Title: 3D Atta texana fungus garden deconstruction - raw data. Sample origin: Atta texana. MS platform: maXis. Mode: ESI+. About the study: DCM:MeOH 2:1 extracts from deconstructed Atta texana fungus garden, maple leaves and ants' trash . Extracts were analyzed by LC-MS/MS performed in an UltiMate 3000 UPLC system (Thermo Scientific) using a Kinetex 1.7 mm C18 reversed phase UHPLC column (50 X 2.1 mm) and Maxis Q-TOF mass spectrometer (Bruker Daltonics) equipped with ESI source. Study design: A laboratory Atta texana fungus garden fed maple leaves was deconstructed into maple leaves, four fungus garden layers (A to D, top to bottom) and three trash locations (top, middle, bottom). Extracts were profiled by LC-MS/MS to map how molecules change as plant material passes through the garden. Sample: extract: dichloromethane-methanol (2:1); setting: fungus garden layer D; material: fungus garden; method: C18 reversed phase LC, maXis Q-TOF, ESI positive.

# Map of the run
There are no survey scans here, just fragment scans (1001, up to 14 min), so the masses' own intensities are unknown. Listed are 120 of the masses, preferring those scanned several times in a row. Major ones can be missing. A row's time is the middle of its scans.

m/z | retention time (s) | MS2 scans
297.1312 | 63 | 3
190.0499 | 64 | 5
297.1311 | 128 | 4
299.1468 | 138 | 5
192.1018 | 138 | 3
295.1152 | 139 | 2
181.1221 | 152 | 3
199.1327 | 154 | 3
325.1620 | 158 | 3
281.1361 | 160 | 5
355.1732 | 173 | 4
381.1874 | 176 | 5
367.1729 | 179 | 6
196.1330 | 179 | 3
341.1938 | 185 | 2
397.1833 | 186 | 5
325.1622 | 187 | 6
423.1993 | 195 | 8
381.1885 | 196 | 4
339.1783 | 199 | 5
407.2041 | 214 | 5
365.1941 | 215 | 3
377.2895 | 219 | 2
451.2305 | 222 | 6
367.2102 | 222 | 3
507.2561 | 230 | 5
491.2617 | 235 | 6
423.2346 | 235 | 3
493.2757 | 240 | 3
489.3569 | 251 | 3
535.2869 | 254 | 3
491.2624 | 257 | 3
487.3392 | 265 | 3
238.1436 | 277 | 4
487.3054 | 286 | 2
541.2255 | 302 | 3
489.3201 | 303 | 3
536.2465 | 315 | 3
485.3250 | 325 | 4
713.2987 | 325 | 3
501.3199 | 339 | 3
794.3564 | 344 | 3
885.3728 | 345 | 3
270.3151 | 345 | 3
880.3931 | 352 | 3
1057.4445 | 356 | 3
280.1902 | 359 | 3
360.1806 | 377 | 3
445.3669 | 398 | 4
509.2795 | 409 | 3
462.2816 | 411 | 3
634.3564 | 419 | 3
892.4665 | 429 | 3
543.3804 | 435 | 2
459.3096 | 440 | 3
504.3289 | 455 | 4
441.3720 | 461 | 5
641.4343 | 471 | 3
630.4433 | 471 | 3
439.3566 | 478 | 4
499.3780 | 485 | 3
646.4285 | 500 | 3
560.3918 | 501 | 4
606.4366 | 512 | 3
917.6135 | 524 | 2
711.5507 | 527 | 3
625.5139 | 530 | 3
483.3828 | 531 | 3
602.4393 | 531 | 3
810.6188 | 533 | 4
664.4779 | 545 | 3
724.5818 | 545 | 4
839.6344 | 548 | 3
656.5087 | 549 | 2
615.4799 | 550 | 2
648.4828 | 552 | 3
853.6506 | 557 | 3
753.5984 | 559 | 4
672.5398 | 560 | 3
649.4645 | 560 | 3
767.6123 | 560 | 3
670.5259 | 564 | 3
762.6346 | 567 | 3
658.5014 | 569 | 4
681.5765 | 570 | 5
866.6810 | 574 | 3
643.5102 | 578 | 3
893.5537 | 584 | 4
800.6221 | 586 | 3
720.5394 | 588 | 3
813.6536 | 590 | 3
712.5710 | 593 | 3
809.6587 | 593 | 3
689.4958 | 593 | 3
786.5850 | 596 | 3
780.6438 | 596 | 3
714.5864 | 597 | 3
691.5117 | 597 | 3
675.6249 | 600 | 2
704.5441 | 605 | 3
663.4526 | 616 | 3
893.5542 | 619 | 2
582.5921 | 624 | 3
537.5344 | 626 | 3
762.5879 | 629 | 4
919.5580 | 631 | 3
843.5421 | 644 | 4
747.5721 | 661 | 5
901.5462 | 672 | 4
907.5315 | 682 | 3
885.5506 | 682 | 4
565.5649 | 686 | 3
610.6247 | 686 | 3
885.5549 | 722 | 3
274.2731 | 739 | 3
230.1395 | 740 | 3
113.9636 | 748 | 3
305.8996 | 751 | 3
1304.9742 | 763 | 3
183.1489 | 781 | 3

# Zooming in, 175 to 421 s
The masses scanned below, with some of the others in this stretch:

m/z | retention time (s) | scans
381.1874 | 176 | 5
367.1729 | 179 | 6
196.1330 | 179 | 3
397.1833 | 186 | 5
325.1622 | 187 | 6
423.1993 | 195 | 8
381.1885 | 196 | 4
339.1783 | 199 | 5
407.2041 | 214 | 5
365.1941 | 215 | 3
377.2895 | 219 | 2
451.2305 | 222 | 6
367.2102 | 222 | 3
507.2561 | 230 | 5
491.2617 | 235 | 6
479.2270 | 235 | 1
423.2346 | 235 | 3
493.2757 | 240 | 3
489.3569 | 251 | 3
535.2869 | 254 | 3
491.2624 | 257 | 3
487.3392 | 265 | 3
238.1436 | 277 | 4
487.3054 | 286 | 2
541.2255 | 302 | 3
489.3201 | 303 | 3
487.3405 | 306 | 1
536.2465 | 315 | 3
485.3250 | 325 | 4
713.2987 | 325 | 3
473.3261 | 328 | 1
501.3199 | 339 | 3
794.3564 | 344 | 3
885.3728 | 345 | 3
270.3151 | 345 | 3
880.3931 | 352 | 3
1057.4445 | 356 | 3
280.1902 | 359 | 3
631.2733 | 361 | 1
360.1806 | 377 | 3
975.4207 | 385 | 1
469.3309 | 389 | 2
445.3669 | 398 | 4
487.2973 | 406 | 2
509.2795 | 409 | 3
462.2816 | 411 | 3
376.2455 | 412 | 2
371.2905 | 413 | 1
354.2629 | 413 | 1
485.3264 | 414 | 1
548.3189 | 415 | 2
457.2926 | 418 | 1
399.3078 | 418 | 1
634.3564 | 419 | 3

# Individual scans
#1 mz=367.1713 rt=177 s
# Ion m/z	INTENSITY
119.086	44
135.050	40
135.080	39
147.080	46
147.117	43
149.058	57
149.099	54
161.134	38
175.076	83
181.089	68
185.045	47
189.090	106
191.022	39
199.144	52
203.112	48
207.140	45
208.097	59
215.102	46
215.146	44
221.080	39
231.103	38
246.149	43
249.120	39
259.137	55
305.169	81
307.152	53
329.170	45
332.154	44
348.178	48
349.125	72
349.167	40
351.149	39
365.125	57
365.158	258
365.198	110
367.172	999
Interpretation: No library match. Formula: undetermined. Low-mass fragments fit 147.117 C11H15+, 119.086 C9H11+.

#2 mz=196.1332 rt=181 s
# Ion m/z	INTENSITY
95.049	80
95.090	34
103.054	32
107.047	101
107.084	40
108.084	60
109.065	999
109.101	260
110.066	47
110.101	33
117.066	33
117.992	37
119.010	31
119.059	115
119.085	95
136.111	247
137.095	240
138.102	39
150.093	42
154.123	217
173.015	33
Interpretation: The ion is C11H18NO2+.
Fragment ions:
154.123 C9H16NO+ (loss of C2H2O)
137.095 C9H13O+ (loss of C2H5NO)
136.111 C9H14N+ (loss of C2H4O2)
119.085 C9H11+ (loss of C2H7NO2)
109.101 C8H13+ (loss of C3H5NO2)
109.065 C7H9O+ (loss of C4H9NO)
95.049 C6H7O+

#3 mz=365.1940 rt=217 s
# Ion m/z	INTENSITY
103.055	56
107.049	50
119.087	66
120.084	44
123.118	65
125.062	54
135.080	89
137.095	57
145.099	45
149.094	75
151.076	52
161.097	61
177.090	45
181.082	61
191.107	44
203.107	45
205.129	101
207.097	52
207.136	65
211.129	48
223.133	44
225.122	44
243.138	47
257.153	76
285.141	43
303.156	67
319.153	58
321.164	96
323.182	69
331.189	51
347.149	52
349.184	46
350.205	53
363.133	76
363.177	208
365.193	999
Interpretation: Tentative composition C18H30NaO6+. A better scan would help confirm this.

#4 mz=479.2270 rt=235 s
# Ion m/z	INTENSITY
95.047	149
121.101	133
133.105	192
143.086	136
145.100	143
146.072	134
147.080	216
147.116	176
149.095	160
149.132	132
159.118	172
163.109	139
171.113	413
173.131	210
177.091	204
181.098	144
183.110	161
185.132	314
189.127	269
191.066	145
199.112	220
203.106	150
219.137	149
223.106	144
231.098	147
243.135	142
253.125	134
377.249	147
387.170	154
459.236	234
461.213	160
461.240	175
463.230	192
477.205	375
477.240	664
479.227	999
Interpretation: Tentative composition C25H35O9+.

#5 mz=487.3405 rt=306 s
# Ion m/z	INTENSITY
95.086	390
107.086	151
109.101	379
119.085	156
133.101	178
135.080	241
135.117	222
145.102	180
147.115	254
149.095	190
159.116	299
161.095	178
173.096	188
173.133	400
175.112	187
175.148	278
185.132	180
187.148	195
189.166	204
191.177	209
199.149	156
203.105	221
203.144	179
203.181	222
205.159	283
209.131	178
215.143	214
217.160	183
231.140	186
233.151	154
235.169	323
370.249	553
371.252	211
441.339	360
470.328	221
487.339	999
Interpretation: The ion is C30H47O5+.
Fragment ions:
487.339 C30H47O5+ precursor
370.249 C24H34O3+•
235.169 C15H23O2+
215.143 C15H19O+
205.159 C14H21O+
187.148 C14H19+
185.132 C14H17+
175.148 C13H19+
175.112 C12H15O+
173.133 C13H17+
173.096 C12H13O+
159.116 C12H15+
145.102 C11H13+
135.117 C10H15+
135.080 C9H11O+
133.101 C10H13+
119.085 C9H11+
109.101 C8H13+
107.086 C8H11+
95.086 C7H11+

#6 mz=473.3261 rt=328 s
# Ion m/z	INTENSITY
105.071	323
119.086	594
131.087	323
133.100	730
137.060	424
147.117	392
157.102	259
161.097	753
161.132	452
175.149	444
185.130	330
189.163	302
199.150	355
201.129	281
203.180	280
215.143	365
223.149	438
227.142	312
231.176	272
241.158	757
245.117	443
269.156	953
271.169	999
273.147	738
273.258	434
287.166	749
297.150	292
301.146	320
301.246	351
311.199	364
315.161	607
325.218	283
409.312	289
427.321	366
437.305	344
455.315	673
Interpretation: The ion is C29H45O5+.
Fragment ions:
455.315 C29H43O4+ (loss of H2O)
437.305 C29H41O3+ (loss of 2 H2O)
427.321 C28H43O3+ (loss of CH2O2)
409.312 C28H41O2+ (loss of CH2O2 + H2O)
311.199 C21H27O2+
273.258 C20H33+
273.147 C17H21O3+
271.169 C18H23O2+
245.117 C15H17O3+
241.158 C17H21O+
227.142 C16H19O+
223.149 C17H19+
215.143 C15H19O+
203.180 C15H23+
189.163 C14H21+
175.149 C13H19+
161.132 C12H17+
161.097 C11H13O+
157.102 C12H13+
147.117 C11H15+
137.060 C8H9O2+
133.100 C10H13+
119.086 C9H11+

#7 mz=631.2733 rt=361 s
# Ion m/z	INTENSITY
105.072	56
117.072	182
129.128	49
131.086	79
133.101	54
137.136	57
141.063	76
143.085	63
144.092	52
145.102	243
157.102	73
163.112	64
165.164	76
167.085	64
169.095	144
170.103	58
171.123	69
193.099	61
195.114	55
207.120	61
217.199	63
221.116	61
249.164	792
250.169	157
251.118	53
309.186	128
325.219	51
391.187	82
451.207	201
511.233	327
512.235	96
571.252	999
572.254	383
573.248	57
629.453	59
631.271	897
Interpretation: Likely formula C31H44O12 ([M+Na]+, ion C31H44NaO12+).
Fragment ions:
631.271 C31H44NaO12+ precursor
571.252 C29H40NaO10+ (loss of C2H4O2)
511.233 C29H35O8+
451.207 C25H32NaO6+
391.187 C23H28NaO4+
249.164 C19H21+
167.085 C13H11+
165.164 C12H21+
163.112 C11H15O+
157.102 C12H13+
145.102 C11H13+
143.085 C11H11+
133.101 C10H13+
131.086 C10H11+
129.128 C8H17O+

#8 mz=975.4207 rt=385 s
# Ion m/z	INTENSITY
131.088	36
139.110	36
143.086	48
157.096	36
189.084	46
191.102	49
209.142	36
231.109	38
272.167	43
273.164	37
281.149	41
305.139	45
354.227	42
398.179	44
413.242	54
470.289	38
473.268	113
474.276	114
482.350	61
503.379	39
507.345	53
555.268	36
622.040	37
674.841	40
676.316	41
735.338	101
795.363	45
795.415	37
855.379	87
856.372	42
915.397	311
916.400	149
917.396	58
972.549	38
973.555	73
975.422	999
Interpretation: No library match. Formula: undetermined. Low-mass fragments fit 143.086 C11H11+.

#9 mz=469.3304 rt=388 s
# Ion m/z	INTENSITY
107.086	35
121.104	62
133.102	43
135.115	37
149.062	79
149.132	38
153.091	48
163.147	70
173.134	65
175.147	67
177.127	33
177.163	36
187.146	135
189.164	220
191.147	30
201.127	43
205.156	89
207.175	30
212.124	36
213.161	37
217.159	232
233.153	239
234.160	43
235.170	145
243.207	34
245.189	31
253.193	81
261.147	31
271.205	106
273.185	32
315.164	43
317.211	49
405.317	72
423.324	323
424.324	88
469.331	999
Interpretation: The ion is C30H45O4+.
Fragment ions:
469.331 C30H45O4+ precursor
423.324 C29H43O2+ (loss of CH2O2)
405.317 C29H41O+ (loss of CH2O2 + H2O)
317.211 C20H29O3+
273.185 C18H25O2+
271.205 C19H27O+
245.189 C17H25O+
235.170 C15H23O2+
233.153 C15H21O2+
217.159 C15H21O+
207.175 C14H23O+
201.127 C14H17O+
189.164 C14H21+
177.163 C13H21+
177.127 C12H17O+
175.147 C13H19+
163.147 C12H19+
153.091 C9H13O2+
149.132 C11H17+
107.086 C8H11+

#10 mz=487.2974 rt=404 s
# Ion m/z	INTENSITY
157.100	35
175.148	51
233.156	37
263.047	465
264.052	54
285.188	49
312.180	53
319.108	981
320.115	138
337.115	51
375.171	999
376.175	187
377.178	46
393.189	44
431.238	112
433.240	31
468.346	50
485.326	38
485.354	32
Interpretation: Tentatively CC(C)(C)c1cc2c(c(C(C)(C)C)c1)OP(=O)(O)Oc1c(cc(C(C)(C)C)cc1C(C)(C)C)C2 (C29H43O4P, [M+H]+).
Fragment ions:
375.171 C21H28O4P+
319.108 C17H20O4P+
263.047 C13H12O4P+
175.148 C13H19+
Possible structures for C29H43O4P [M+H]+ (probability):
55% CC(C)(C)c1cc2c(c(C(C)(C)C)c1)OP(=O)(O)Oc1c(cc(C(C)(C)C)cc1C(C)(C)C)C2
45% other

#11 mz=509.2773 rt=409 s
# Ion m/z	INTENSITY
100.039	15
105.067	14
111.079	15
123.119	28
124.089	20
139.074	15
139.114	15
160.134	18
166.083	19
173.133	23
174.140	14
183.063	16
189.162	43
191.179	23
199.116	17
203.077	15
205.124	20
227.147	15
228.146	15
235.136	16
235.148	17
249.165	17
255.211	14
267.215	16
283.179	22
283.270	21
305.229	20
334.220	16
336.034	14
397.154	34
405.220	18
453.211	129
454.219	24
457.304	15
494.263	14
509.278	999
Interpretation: Appears at about the same time as scan 10, and the two masses fit one molecule, C29H43O4P, as [M+H]+ there and [M+Na]+ here. So this ion is probably C29H43NaO4P+.

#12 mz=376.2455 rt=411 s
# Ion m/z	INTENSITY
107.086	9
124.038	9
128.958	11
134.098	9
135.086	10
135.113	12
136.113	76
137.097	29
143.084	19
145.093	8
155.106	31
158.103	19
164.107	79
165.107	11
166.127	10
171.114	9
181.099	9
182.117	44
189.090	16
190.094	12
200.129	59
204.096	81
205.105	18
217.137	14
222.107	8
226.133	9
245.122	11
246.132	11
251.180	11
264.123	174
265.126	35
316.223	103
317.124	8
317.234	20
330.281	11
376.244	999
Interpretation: Tentative composition C20H35NNaO4+. A better scan would help confirm this.

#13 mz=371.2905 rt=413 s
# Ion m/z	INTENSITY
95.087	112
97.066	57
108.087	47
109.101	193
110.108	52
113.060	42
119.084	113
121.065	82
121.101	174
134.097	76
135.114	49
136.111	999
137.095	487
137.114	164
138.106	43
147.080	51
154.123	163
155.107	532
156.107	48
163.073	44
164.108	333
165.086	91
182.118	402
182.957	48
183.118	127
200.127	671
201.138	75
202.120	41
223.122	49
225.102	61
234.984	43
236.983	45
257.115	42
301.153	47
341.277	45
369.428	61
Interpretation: Likely formula C20H35NO4 ([M+NH4]+, ion C20H39N2O4+). Class: Fatty Acyls.
Fragment ions:
201.138 C13H17N2+
200.127 C10H18NO3+
182.118 C10H16NO2+
155.107 C9H15O2+
154.123 C9H16NO+
147.080 C10H11O+
137.095 C9H13O+
136.111 C9H14N+
134.097 C9H12N+
121.101 C9H13+
121.065 C8H9O+
113.060 C6H9O2+
109.101 C8H13+

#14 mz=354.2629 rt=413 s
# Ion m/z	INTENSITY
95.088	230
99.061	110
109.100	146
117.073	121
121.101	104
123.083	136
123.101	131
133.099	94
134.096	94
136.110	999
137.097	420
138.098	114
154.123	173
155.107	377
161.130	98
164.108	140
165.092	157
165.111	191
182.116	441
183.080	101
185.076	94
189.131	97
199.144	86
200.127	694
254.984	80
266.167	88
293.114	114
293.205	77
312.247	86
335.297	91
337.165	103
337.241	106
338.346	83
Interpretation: Appears at about the same time as scan 13, and together they fit one molecule, C20H35NO4, as [M+NH4]+ there and [M+H]+ here. The ion is then C20H36NO4+.

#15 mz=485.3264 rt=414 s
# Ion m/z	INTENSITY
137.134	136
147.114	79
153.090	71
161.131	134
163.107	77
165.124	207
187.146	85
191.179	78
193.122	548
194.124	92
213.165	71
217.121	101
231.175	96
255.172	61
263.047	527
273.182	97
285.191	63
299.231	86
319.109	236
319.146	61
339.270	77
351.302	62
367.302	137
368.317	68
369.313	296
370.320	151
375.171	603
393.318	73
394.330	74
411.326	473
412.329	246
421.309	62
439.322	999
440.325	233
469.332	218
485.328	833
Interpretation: The ion is C30H45O5+. A better scan would help confirm this.

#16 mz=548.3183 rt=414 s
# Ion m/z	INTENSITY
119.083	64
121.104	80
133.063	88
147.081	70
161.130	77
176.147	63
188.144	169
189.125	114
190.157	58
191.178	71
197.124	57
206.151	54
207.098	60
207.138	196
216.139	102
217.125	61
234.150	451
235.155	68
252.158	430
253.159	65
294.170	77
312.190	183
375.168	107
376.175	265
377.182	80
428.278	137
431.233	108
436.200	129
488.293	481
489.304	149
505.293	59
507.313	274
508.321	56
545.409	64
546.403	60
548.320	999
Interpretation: Likely formula C28H47NO8 ([M+Na]+, ion C28H47NNaO8+).
Fragment ions:
548.320 C28H47NNaO8+ precursor
489.304 C26H44NNaO6+•
294.170 C16H24NO4+
252.158 C14H22NO3+
234.150 C14H20NO2+
216.139 C14H18NO+
207.138 C13H19O2+
207.098 C10H16NaO3+
206.151 C11H21NNaO+
190.157 C11H21NNa+
189.125 C11H18NaO+
188.144 C13H18N+
147.081 C10H11O+
133.063 C7H10NaO+

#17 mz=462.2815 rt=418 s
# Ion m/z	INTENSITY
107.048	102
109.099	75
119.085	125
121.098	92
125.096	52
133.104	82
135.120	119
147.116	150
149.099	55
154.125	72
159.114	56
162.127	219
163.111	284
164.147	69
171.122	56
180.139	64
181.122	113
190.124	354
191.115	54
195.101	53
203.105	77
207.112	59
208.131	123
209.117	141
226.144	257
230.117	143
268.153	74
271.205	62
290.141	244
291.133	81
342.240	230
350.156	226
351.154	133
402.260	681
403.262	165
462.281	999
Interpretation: Tentative composition C24H41NNaO6+. A better scan would help confirm this.
Fragment ions:
462.281 C24H41NNaO6+ precursor
402.260 C22H37NNaO4+ (loss of C2H4O2)
350.156 C16H25NNaO6+
342.240 C20H33NNaO2+
271.205 C19H27O+
268.153 C14H22NO4+
230.117 C14H16NO2+
226.144 C12H20NO3+
209.117 C12H17O3+
208.131 C10H19NNaO2+
203.105 C13H15O2+
195.101 C11H15O3+
181.122 C11H17O2+
180.139 C11H18NO+
163.111 C11H15O+
162.127 C11H16N+
147.116 C11H15+
125.096 C8H13O+
119.085 C9H11+

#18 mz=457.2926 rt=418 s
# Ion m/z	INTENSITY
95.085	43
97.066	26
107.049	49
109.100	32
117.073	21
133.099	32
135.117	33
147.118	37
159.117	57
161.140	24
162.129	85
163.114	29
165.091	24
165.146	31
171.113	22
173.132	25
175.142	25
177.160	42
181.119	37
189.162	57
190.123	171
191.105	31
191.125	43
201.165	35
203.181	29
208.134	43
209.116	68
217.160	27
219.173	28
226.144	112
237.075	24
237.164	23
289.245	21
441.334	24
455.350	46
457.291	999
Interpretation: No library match. Formula: undetermined. Low-mass fragments fit 173.132 C13H17+, 161.140 C6H17N4O+, 159.117 C12H15+, 135.117 C10H15+, 107.049 C7H7O+, 95.085 C7H11+.

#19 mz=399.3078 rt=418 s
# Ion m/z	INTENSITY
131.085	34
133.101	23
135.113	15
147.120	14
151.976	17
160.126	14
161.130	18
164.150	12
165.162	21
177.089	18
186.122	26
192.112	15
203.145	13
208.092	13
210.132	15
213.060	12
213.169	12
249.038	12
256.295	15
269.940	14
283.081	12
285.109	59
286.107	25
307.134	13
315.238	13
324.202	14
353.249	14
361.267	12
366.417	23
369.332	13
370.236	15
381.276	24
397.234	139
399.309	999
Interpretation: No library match. Formula: undetermined. Low-mass fragments fit 133.101 C10H13+, 131.085 C10H11+.

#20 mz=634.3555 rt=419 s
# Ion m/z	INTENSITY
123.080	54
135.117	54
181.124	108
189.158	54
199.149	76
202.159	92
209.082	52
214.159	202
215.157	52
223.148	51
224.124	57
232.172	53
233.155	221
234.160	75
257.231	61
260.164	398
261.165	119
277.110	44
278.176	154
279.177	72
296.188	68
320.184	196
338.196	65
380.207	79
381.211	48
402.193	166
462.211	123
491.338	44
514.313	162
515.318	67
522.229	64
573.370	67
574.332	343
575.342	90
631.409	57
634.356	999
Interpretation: Tentative composition C32H53NNaO10+.
Fragment ions:
634.356 C32H53NNaO10+ precursor
574.332 C30H49NNaO8+ (loss of C2H4O2)
522.229 C24H37NNaO10+
491.338 C29H47O6+
462.211 C22H33NNaO8+
381.211 C17H33O9+
380.207 C20H30NO6+
338.196 C18H28NO5+
277.110 C18H15NO2+•
260.164 C16H22NO2+
223.148 C17H19+
214.159 C15H20N+
202.159 C14H20N+
135.117 C10H15+
123.080 C8H11O+

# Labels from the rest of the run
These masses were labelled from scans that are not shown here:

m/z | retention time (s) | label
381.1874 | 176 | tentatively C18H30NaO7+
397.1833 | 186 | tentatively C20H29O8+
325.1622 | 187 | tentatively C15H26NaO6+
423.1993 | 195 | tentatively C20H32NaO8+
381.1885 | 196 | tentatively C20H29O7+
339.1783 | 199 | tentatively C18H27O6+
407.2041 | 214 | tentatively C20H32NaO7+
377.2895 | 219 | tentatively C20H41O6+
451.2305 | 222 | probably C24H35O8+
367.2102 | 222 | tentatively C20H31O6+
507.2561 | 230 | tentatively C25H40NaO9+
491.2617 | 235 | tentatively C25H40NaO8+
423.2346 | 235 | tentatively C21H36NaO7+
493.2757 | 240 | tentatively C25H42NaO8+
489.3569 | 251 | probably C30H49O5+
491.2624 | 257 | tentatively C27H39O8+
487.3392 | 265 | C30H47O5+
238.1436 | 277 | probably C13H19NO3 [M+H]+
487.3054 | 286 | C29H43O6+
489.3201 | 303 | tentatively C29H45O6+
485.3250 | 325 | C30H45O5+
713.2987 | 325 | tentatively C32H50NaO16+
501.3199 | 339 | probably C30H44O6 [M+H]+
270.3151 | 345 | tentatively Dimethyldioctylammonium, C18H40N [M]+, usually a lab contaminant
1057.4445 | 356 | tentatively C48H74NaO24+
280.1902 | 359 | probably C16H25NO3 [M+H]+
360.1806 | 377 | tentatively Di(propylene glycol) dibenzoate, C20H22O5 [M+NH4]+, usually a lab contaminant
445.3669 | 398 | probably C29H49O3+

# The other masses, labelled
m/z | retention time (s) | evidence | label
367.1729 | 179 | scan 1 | unlabelled
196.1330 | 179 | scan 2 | C11H18NO2+
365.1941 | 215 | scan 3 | tentatively C18H30NaO6+
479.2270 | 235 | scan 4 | tentatively C25H35O9+
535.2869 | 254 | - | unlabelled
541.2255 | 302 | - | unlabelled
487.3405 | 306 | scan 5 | C30H47O5+
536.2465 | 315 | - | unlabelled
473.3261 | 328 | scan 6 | C29H45O5+
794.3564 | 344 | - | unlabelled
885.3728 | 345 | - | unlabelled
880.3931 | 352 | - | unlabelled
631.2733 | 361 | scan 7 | probably C31H44O12 [M+Na]+
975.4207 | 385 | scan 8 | unlabelled
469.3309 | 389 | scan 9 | C30H45O4+
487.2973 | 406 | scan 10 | tentatively CC(C)(C)c1cc2c(c(C(C)(C)C)c1)OP(=O)(O)Oc1c(cc(C(C)(C)C)cc1C(C)(C)C)C2, C29H43O4P [M+H]+, usually a lab contaminant
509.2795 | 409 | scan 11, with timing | probably [M+Na]+ of the molecule that gives 487.2973 (C29H43O4P), usually a lab contaminant
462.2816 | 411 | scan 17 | tentatively C24H41NNaO6+
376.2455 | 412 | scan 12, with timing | probably [M+Na]+ of the molecule that gives 371.2905 (C20H35NO4)
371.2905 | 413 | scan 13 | probably C20H35NO4 [M+NH4]+
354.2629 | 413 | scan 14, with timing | probably [M+H]+ of the molecule that gives 371.2905 (C20H35NO4)
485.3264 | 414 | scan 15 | probably C30H45O5+
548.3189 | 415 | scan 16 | probably C28H47NO8 [M+Na]+
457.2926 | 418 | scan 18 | unlabelled
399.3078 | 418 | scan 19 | unlabelled
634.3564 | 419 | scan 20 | tentatively C32H53NNaO10+

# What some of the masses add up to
- At 406 s, 2 masses probably come from one molecule, tentatively CC(C)(C)c1cc2c(c(C(C)(C)C)c1)OP(=O)(O)Oc1c(cc(C(C)(C)C)cc1C(C)(C)C)C2 (C29H43O4P), usually a lab contaminant: 487.2973 [M+H]+ and 509.2795 [M+Na]+.
- At 413 s, 3 masses probably come from one molecule, C20H35NO4: 371.2905 [M+NH4]+, 354.2629 [M+H]+ and 376.2455 [M+Na]+.